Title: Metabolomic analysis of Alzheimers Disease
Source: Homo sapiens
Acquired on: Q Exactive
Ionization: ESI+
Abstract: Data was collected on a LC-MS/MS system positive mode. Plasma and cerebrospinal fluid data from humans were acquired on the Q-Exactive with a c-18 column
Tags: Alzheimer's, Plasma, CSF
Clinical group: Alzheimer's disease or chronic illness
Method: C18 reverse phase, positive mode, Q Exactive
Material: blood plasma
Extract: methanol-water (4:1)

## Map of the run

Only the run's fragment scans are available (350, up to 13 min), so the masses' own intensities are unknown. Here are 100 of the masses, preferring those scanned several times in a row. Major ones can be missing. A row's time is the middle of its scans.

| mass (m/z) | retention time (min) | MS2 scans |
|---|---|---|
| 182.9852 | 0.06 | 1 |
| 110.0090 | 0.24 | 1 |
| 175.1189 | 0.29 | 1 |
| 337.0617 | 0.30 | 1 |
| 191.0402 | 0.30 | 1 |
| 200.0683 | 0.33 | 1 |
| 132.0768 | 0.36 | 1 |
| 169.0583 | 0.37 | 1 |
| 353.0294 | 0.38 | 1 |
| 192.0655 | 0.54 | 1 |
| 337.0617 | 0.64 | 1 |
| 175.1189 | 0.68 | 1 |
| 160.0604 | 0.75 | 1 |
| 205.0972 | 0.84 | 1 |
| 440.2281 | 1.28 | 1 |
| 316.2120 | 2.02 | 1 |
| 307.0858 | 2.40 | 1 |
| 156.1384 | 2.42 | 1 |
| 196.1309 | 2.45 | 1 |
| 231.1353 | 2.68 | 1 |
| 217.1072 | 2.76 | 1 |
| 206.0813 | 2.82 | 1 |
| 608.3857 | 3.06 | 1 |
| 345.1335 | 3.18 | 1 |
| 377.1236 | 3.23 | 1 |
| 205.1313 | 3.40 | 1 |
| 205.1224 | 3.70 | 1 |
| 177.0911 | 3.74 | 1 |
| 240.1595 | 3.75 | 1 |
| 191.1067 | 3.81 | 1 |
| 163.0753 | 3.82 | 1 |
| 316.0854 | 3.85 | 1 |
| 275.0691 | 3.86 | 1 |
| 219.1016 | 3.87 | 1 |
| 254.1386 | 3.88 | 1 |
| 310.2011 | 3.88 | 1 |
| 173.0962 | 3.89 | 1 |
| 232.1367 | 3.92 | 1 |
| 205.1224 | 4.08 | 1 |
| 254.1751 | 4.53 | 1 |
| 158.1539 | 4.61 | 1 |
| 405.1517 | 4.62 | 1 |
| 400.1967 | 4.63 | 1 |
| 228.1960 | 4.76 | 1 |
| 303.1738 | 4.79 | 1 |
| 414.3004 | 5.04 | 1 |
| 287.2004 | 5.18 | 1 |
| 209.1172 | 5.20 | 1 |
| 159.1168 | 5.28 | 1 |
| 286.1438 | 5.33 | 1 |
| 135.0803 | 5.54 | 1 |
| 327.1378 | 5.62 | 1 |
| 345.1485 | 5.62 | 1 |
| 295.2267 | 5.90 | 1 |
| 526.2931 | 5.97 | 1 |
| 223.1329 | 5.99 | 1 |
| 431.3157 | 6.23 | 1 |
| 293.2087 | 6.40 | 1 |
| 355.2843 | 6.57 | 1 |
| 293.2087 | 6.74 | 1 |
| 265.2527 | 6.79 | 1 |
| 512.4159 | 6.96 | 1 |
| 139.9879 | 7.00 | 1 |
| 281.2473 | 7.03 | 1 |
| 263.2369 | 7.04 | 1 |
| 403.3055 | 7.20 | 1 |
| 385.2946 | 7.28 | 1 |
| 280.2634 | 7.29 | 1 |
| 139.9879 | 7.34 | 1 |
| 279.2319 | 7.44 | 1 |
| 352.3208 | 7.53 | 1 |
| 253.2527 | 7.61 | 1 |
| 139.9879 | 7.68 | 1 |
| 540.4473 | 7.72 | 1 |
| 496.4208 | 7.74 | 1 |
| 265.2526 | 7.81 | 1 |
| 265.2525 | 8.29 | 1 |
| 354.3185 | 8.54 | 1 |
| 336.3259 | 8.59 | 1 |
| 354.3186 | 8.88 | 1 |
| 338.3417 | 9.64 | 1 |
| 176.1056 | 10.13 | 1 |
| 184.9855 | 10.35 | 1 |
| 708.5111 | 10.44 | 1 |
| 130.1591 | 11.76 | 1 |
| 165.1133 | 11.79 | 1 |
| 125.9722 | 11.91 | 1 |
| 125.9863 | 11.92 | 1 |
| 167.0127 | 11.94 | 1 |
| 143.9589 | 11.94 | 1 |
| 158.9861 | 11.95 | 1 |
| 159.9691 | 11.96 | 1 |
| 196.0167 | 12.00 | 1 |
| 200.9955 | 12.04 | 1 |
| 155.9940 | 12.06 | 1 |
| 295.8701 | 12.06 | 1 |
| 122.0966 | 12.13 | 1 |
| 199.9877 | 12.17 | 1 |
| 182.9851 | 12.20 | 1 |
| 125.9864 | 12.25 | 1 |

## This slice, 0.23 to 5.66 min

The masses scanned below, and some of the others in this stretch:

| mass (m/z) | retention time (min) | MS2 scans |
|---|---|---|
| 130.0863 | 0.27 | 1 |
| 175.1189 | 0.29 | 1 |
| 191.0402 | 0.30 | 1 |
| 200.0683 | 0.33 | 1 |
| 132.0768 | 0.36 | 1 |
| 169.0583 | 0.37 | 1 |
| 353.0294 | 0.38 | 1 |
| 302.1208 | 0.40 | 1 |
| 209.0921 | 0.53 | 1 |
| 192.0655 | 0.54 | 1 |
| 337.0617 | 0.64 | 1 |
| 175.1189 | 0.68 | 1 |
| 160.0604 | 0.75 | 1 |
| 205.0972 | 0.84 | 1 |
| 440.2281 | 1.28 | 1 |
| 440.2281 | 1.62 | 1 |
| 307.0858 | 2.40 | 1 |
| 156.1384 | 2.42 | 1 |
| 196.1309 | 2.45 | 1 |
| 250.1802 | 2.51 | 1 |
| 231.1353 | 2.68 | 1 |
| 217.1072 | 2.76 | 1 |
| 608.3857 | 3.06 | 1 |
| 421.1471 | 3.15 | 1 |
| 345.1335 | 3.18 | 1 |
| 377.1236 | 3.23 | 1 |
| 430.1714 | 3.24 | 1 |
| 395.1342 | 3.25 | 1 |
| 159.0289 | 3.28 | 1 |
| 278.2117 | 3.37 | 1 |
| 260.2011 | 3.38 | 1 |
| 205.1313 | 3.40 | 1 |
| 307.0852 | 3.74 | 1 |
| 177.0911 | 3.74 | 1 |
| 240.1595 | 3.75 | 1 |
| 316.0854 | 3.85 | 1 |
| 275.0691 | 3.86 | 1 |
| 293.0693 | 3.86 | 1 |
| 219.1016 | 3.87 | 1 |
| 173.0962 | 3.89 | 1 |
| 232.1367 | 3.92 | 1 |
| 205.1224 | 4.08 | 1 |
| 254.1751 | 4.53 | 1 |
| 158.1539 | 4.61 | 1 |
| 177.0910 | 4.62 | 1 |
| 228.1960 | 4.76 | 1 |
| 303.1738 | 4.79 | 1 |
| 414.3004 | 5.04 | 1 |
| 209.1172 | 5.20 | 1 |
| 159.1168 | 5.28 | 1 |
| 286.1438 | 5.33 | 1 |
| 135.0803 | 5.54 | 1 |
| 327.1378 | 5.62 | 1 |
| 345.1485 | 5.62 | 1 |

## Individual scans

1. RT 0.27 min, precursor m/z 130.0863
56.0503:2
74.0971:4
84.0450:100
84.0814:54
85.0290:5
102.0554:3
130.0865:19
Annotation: The ion is C6H12NO2+. Likely class: Carboxylic acids and derivatives.
Assigned peaks: 130.0865: C6H12NO2+ precursor | 85.0290: C4H5O2+ (C2H7N lost) | 84.0814: C5H10N+ (CH2O2 lost) | 84.0450: C4H6NO+ (C2H6O lost) | 74.0971: C4H12N+ (C2O2 lost)

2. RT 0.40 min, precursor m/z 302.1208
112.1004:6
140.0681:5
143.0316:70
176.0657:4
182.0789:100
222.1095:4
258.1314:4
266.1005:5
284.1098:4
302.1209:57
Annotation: Ion C11H21NNaO7+, likely [M+Na]+ of C11H21NO7; structure open. This ion alone may not settle the call.
Assigned peaks: 302.1209: C11H21NNaO7+ precursor | 182.0789: C7H13NNaO3+ | 143.0316: C4H8NaO4+ | 140.0681: C5H11NNaO2+

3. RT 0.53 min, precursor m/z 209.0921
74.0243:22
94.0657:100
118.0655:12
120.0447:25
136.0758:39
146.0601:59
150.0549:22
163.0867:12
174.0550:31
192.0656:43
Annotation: Neutral formula C10H12N2O3 ([M+H]+); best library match Kynurenine, SMILES Nc1ccccc1C(=O)CC(N)C(=O)O. Belongs to Organic oxygen compounds / Organooxygen compounds.
Assigned peaks: 192.0656: C10H10NO3+ (NH3 lost) | 174.0550: C10H8NO2+ (H2O + NH3 lost) | 163.0867: C9H11N2O+ (CH2O2 lost) | 150.0549: C8H8NO2+ (C2H5NO lost) | 146.0601: C9H8NO+ (CH5NO2 lost) | 136.0758: C8H10NO+ (C2H3NO2 lost) | 120.0447: C7H6NO+ (C3H7NO2 lost) | 118.0655: C8H8N+ (C2H5NO3 lost) | 94.0657: C6H8N+ | 74.0243: C2H4NO2+

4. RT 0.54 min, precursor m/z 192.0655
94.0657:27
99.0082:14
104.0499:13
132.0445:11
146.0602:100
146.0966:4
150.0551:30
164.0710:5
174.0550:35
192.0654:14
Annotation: Appears at about the same time as scan 3, and the two masses fit one molecule, C10H12N2O3, as [M+H]+ there and [M+H-NH3]+ here. That would make the ion C10H10NO3+.
Assigned peaks: 192.0654: C10H10NO3+ precursor | 174.0550: C10H8NO2+ (H2O lost) | 164.0710: C9H10NO2+ (CO lost) | 150.0551: C8H8NO2+ (C2H2O lost) | 146.0602: C9H8NO+ (CH2O2 lost) | 132.0445: C8H6NO+ (C2H4O2 lost) | 104.0499: C7H6N+ (C3H4O3 lost) | 99.0082: C4H3O3+ (C6H7N lost) | 94.0657: C6H8N+ (C4H2O3 lost)

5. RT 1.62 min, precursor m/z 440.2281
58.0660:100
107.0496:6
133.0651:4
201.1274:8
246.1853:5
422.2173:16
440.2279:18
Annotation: Tentatively CN(C)CC(c1ccc(OC2OC(C(=O)O)C(O)C(O)C2O)cc1)C1(O)CCCCC1 or a related isomer (C22H33NO8, [M+H]+). Likely class: Organooxygen compounds.
Assigned peaks: 440.2279: C22H34NO8+ precursor | 422.2173: C22H32NO7+ (H2O lost) | 246.1853: C16H24NO+ | 201.1274: C14H17O+ | 133.0651: C9H9O+ | 107.0496: C7H7O+ | 58.0660: C3H8N+

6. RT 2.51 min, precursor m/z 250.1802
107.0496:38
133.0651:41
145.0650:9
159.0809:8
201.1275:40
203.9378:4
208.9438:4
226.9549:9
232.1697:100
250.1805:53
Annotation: Level 2: N,O-Didesvenlafaxine | C15H23NO2 | [M+H]+ | C1(O)(C(CNC)c2ccc(O)cc2)CCCCC1. Compound class: Organic oxygen compounds > Organooxygen compounds.
Assigned peaks: 250.1805: C15H24NO2+ precursor | 232.1697: C15H22NO+ (H2O lost) | 201.1275: C14H17O+ | 133.0651: C9H9O+ | 107.0496: C7H7O+

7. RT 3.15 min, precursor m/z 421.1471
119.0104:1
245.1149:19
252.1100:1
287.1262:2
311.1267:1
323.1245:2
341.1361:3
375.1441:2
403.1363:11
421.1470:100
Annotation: Ion C19H26NaO9+, likely [M+Na]+ of C19H26O9; structure open.
Assigned peaks: 421.1470: C19H26NaO9+ precursor | 403.1363: C19H24NaO8+ (H2O lost) | 341.1361: C18H22NaO5+ (CH4O4 lost) | 311.1267: C17H20NaO4+ | 287.1262: C15H20NaO4+ | 245.1149: C13H18NaO3+ | 119.0104: C5H4NaO2+

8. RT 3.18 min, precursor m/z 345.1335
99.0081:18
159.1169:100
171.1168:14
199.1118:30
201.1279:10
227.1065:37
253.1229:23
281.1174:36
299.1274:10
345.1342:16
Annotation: The ion is C19H21O6+.
Assigned peaks: 345.1342: C19H21O6+ precursor | 281.1174: C18H17O3+ (CH2O2 + H2O lost) | 253.1229: C17H17O2+ (C2H4O4 lost) | 227.1065: C15H15O2+ | 201.1279: C14H17O+ | 199.1118: C14H15O+ | 171.1168: C13H15+ | 159.1169: C12H15+ | 99.0081: C4H3O3+

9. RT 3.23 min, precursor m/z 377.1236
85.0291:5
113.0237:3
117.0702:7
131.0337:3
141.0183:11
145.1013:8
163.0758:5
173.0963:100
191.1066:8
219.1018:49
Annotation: Best ion formula, uncertain: C19H21O8+.
Assigned peaks: 219.1018: C13H15O3+ | 191.1066: C12H15O2+ | 173.0963: C12H13O+ | 163.0758: C10H11O2+ | 145.1013: C11H13+ | 141.0183: C6H5O4+ | 117.0702: C9H9+ | 85.0291: C4H5O2+

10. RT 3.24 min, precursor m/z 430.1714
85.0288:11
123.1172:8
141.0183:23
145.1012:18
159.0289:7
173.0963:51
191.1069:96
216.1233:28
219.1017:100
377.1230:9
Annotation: The ion is C19H28NO10+.
Assigned peaks: 377.1230: C19H21O8+ (2 H2O + NH3 lost) | 219.1017: C13H15O3+ | 216.1233: C10H18NO4+ | 191.1069: C12H15O2+ | 173.0963: C12H13O+ | 159.0289: C6H7O5+ | 145.1012: C11H13+ | 141.0183: C6H5O4+ | 123.1172: C9H15+ | 85.0288: C4H5O2+

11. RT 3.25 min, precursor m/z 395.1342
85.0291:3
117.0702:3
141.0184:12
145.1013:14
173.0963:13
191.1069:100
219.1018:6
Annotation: The ion is C19H23O9+.
Chance of each structure for C19H24O10 [M+H-H2O]+: CC(Cc1ccc(C(C)C(=O)OC2OC(C(=O)O)C(O)C(O)C2O)cc1)C(=O)O, p=0.30 | not listed, p=0.70
Assigned peaks: 219.1018: C13H15O3+ | 191.1069: C12H15O2+ | 173.0963: C12H13O+ | 145.1013: C11H13+ | 141.0184: C6H5O4+

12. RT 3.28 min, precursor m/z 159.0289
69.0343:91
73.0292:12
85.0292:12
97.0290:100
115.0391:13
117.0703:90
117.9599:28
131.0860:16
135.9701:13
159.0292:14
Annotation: Best ion formula, uncertain: C6H7O5+. The call may need more than this one scan.
Chance of each structure for C6H6O5 [M+H]+: O=c1cc(O)oc(CO)c1O (in silico), p=0.09 | 2-(hydroxymethyl)oxane-3,4,5-trione, O=C1COC(CO)C(=O)C1=O, p=0.05 | not listed, p=0.86
Assigned peaks: 159.0292: C6H7O5+ precursor | 115.0391: C5H7O3+ (CO2 lost) | 97.0290: C5H5O2+ (CH2O3 lost) | 85.0292: C4H5O2+ (C2H2O3 lost) | 73.0292: C3H5O2+ (C3H2O3 lost) | 69.0343: C4H5O+ (C2H2O4 lost)

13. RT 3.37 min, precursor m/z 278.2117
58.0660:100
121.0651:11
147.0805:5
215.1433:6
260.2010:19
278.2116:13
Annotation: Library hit: Venlafaxine; C17H27NO2; [M+H]+; COc1ccc(C(CN(C)C)C2(O)CCCCC2)cc1. Belongs to Benzenoids > Phenol ethers.
Assigned peaks: 278.2116: C17H28NO2+ precursor | 260.2010: C17H26NO+ (H2O lost) | 215.1433: C15H19O+ | 147.0805: C10H11O+ | 121.0651: C8H9O+ | 58.0660: C3H8N+ dimethyliminium

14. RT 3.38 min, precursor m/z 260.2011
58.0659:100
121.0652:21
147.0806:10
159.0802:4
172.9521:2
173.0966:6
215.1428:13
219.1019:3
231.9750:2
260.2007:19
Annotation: Elutes with scan 13, and the two masses fit one molecule, C17H27NO2, as [M+H]+ there and [M+H-H2O]+ here. So this ion is probably C17H26NO+.
Assigned peaks: 260.2007: C17H26NO+ precursor | 215.1428: C15H19O+ (C2H7N lost) | 173.0966: C12H13O+ (C5H13N lost) | 147.0806: C10H11O+ | 121.0652: C8H9O+ | 58.0659: C3H8N+

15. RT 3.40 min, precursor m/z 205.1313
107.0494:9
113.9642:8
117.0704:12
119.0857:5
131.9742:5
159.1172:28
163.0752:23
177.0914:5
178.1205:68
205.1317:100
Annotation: Ion C10H18N2NaO+, likely [M+Na]+ of C10H18N2O; structure open. This ion alone may not settle the call.
Assigned peaks: 205.1317: C10H18N2NaO+ precursor | 178.1205: C9H17NNaO+ (HCN lost) | 119.0857: C9H11+ | 117.0704: C9H9+ | 107.0494: C7H7O+

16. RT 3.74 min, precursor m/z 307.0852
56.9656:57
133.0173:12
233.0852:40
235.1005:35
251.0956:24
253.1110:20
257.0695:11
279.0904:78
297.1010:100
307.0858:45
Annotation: Probably not a sample metabolite as such: calcium adduct ion, CaC14H19O5+.

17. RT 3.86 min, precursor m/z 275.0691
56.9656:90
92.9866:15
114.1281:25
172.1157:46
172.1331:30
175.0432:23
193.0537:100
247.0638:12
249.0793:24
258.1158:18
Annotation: Formula: undetermined. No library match.

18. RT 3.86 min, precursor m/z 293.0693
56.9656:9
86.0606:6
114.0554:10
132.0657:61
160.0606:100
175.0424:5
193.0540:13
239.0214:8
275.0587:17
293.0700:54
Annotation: Precursor loses H2O to 275.0587. Low-mass fragments fit 114.0554 C5H8NO2+, 86.0606 C4H8NO+. Formula: undetermined. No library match.

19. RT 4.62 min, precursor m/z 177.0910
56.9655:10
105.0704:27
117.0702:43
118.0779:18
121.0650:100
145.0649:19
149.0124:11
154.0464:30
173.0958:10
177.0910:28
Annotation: Ion C11H13O2+, likely [M+H]+ of C11H12O2; structure open.
Chance of each structure for C11H12O2 [M+H]+: 7-Methoxy-3,4-dihydro-1(2H)-naphthalenone, COc1ccc2c(c1)C(=O)CCC2, p=0.05 | 3-(4-methoxyphenyl)-2-methylprop-2-enal, COc1ccc(C=C(C)C=O)cc1, p=0.05 | not listed, p=0.90
Assigned peaks: 177.0910: C11H13O2+ precursor | 145.0649: C10H9O+ (CH4O lost) | 121.0650: C8H9O+ (C3H4O lost) | 118.0779: C9H10+• | 117.0702: C9H9+ (C2H4O2 lost) | 105.0704: C8H9+ (C3H4O2 lost)

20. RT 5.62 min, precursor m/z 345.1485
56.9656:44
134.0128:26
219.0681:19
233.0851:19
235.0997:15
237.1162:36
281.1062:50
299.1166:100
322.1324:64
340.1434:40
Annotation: Probably not a sample metabolite as such: calcium adduct ion, CaC17H25N2O3+.

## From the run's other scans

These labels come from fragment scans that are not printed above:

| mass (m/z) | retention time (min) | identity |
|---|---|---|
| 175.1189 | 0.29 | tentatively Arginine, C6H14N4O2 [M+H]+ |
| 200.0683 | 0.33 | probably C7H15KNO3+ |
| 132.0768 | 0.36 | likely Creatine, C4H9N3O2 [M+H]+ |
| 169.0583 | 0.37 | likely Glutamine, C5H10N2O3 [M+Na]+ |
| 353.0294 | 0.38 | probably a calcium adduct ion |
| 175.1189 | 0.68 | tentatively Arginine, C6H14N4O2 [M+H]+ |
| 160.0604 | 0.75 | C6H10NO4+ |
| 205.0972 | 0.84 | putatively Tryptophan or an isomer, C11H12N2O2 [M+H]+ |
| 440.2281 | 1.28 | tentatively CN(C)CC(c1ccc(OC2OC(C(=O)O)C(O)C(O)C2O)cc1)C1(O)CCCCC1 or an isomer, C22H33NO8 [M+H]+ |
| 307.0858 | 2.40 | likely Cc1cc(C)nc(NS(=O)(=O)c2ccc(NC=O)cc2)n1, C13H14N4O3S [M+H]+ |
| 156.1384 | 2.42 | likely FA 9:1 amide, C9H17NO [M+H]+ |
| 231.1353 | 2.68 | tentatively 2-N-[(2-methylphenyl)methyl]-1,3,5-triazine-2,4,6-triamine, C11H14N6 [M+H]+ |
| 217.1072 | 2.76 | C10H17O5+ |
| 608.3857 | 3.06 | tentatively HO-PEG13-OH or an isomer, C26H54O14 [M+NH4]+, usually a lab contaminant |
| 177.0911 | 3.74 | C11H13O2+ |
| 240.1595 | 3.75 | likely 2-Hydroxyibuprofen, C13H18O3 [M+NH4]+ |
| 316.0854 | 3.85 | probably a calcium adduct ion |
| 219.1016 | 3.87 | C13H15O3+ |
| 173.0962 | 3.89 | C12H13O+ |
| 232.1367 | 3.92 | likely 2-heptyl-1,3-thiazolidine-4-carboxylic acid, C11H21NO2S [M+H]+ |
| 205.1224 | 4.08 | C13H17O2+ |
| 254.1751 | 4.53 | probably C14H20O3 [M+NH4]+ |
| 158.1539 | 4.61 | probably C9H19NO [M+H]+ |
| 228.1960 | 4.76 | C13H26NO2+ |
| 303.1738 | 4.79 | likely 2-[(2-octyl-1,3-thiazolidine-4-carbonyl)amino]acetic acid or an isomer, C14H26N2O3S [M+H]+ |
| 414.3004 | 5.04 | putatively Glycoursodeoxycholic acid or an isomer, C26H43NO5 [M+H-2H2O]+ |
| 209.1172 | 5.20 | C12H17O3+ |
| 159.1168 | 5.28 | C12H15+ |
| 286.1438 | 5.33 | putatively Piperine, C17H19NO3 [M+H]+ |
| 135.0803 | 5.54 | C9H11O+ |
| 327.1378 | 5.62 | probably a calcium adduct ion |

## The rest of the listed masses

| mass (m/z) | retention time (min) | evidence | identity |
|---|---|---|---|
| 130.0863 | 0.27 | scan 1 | C6H12NO2+ |
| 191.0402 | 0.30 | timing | probably [M+2Na-H]+ of the molecule that gives 169.0583 (likely Glutamine) |
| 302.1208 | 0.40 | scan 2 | probably C11H21NO7 [M+Na]+ |
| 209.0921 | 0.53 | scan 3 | putatively Kynurenine, C10H12N2O3 [M+H]+ |
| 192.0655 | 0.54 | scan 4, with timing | probably [M+H-NH3]+ of the molecule that gives 209.0921 (putatively Kynurenine) |
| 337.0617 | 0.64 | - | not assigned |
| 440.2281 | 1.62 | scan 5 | tentatively CN(C)CC(c1ccc(OC2OC(C(=O)O)C(O)C(O)C2O)cc1)C1(O)CCCCC1 or an isomer, C22H33NO8 [M+H]+ |
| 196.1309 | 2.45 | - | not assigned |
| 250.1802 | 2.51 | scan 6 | putatively N,O-Didesvenlafaxine, C15H23NO2 [M+H]+ |
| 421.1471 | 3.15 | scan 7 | probably C19H26O9 [M+Na]+ |
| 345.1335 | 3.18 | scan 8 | C19H21O6+ |
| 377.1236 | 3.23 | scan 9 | tentatively C19H21O8+ |
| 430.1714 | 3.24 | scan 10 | C19H28NO10+ |
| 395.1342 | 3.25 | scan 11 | C19H23O9+ |
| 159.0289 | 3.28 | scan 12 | tentatively C6H7O5+ |
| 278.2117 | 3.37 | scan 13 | putatively Venlafaxine, C17H27NO2 [M+H]+ |
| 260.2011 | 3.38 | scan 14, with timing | probably [M+H-H2O]+ of the molecule that gives 278.2117 (putatively Venlafaxine) |
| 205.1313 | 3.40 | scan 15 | probably C10H18N2O [M+Na]+ |
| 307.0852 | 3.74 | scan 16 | probably a calcium adduct ion |
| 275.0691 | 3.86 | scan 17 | not assigned |
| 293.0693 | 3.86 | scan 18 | not assigned |
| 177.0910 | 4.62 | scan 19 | probably C11H12O2 [M+H]+ |
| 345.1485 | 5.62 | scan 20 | probably a calcium adduct ion |

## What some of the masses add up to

- At 0.37 min, 2 masses probably come from one molecule, likely Glutamine (C5H10N2O3): 169.0583 [M+Na]+ and 191.0402 [M+2Na-H]+.
- At 0.53 min, 2 masses probably come from one molecule, putatively Kynurenine (C10H12N2O3): 209.0921 [M+H]+ and 192.0655 [M+H-NH3]+.
- At 3.37 min, 2 masses probably come from one molecule, putatively Venlafaxine (C17H27NO2): 278.2117 [M+H]+ and 260.2011 [M+H-H2O]+.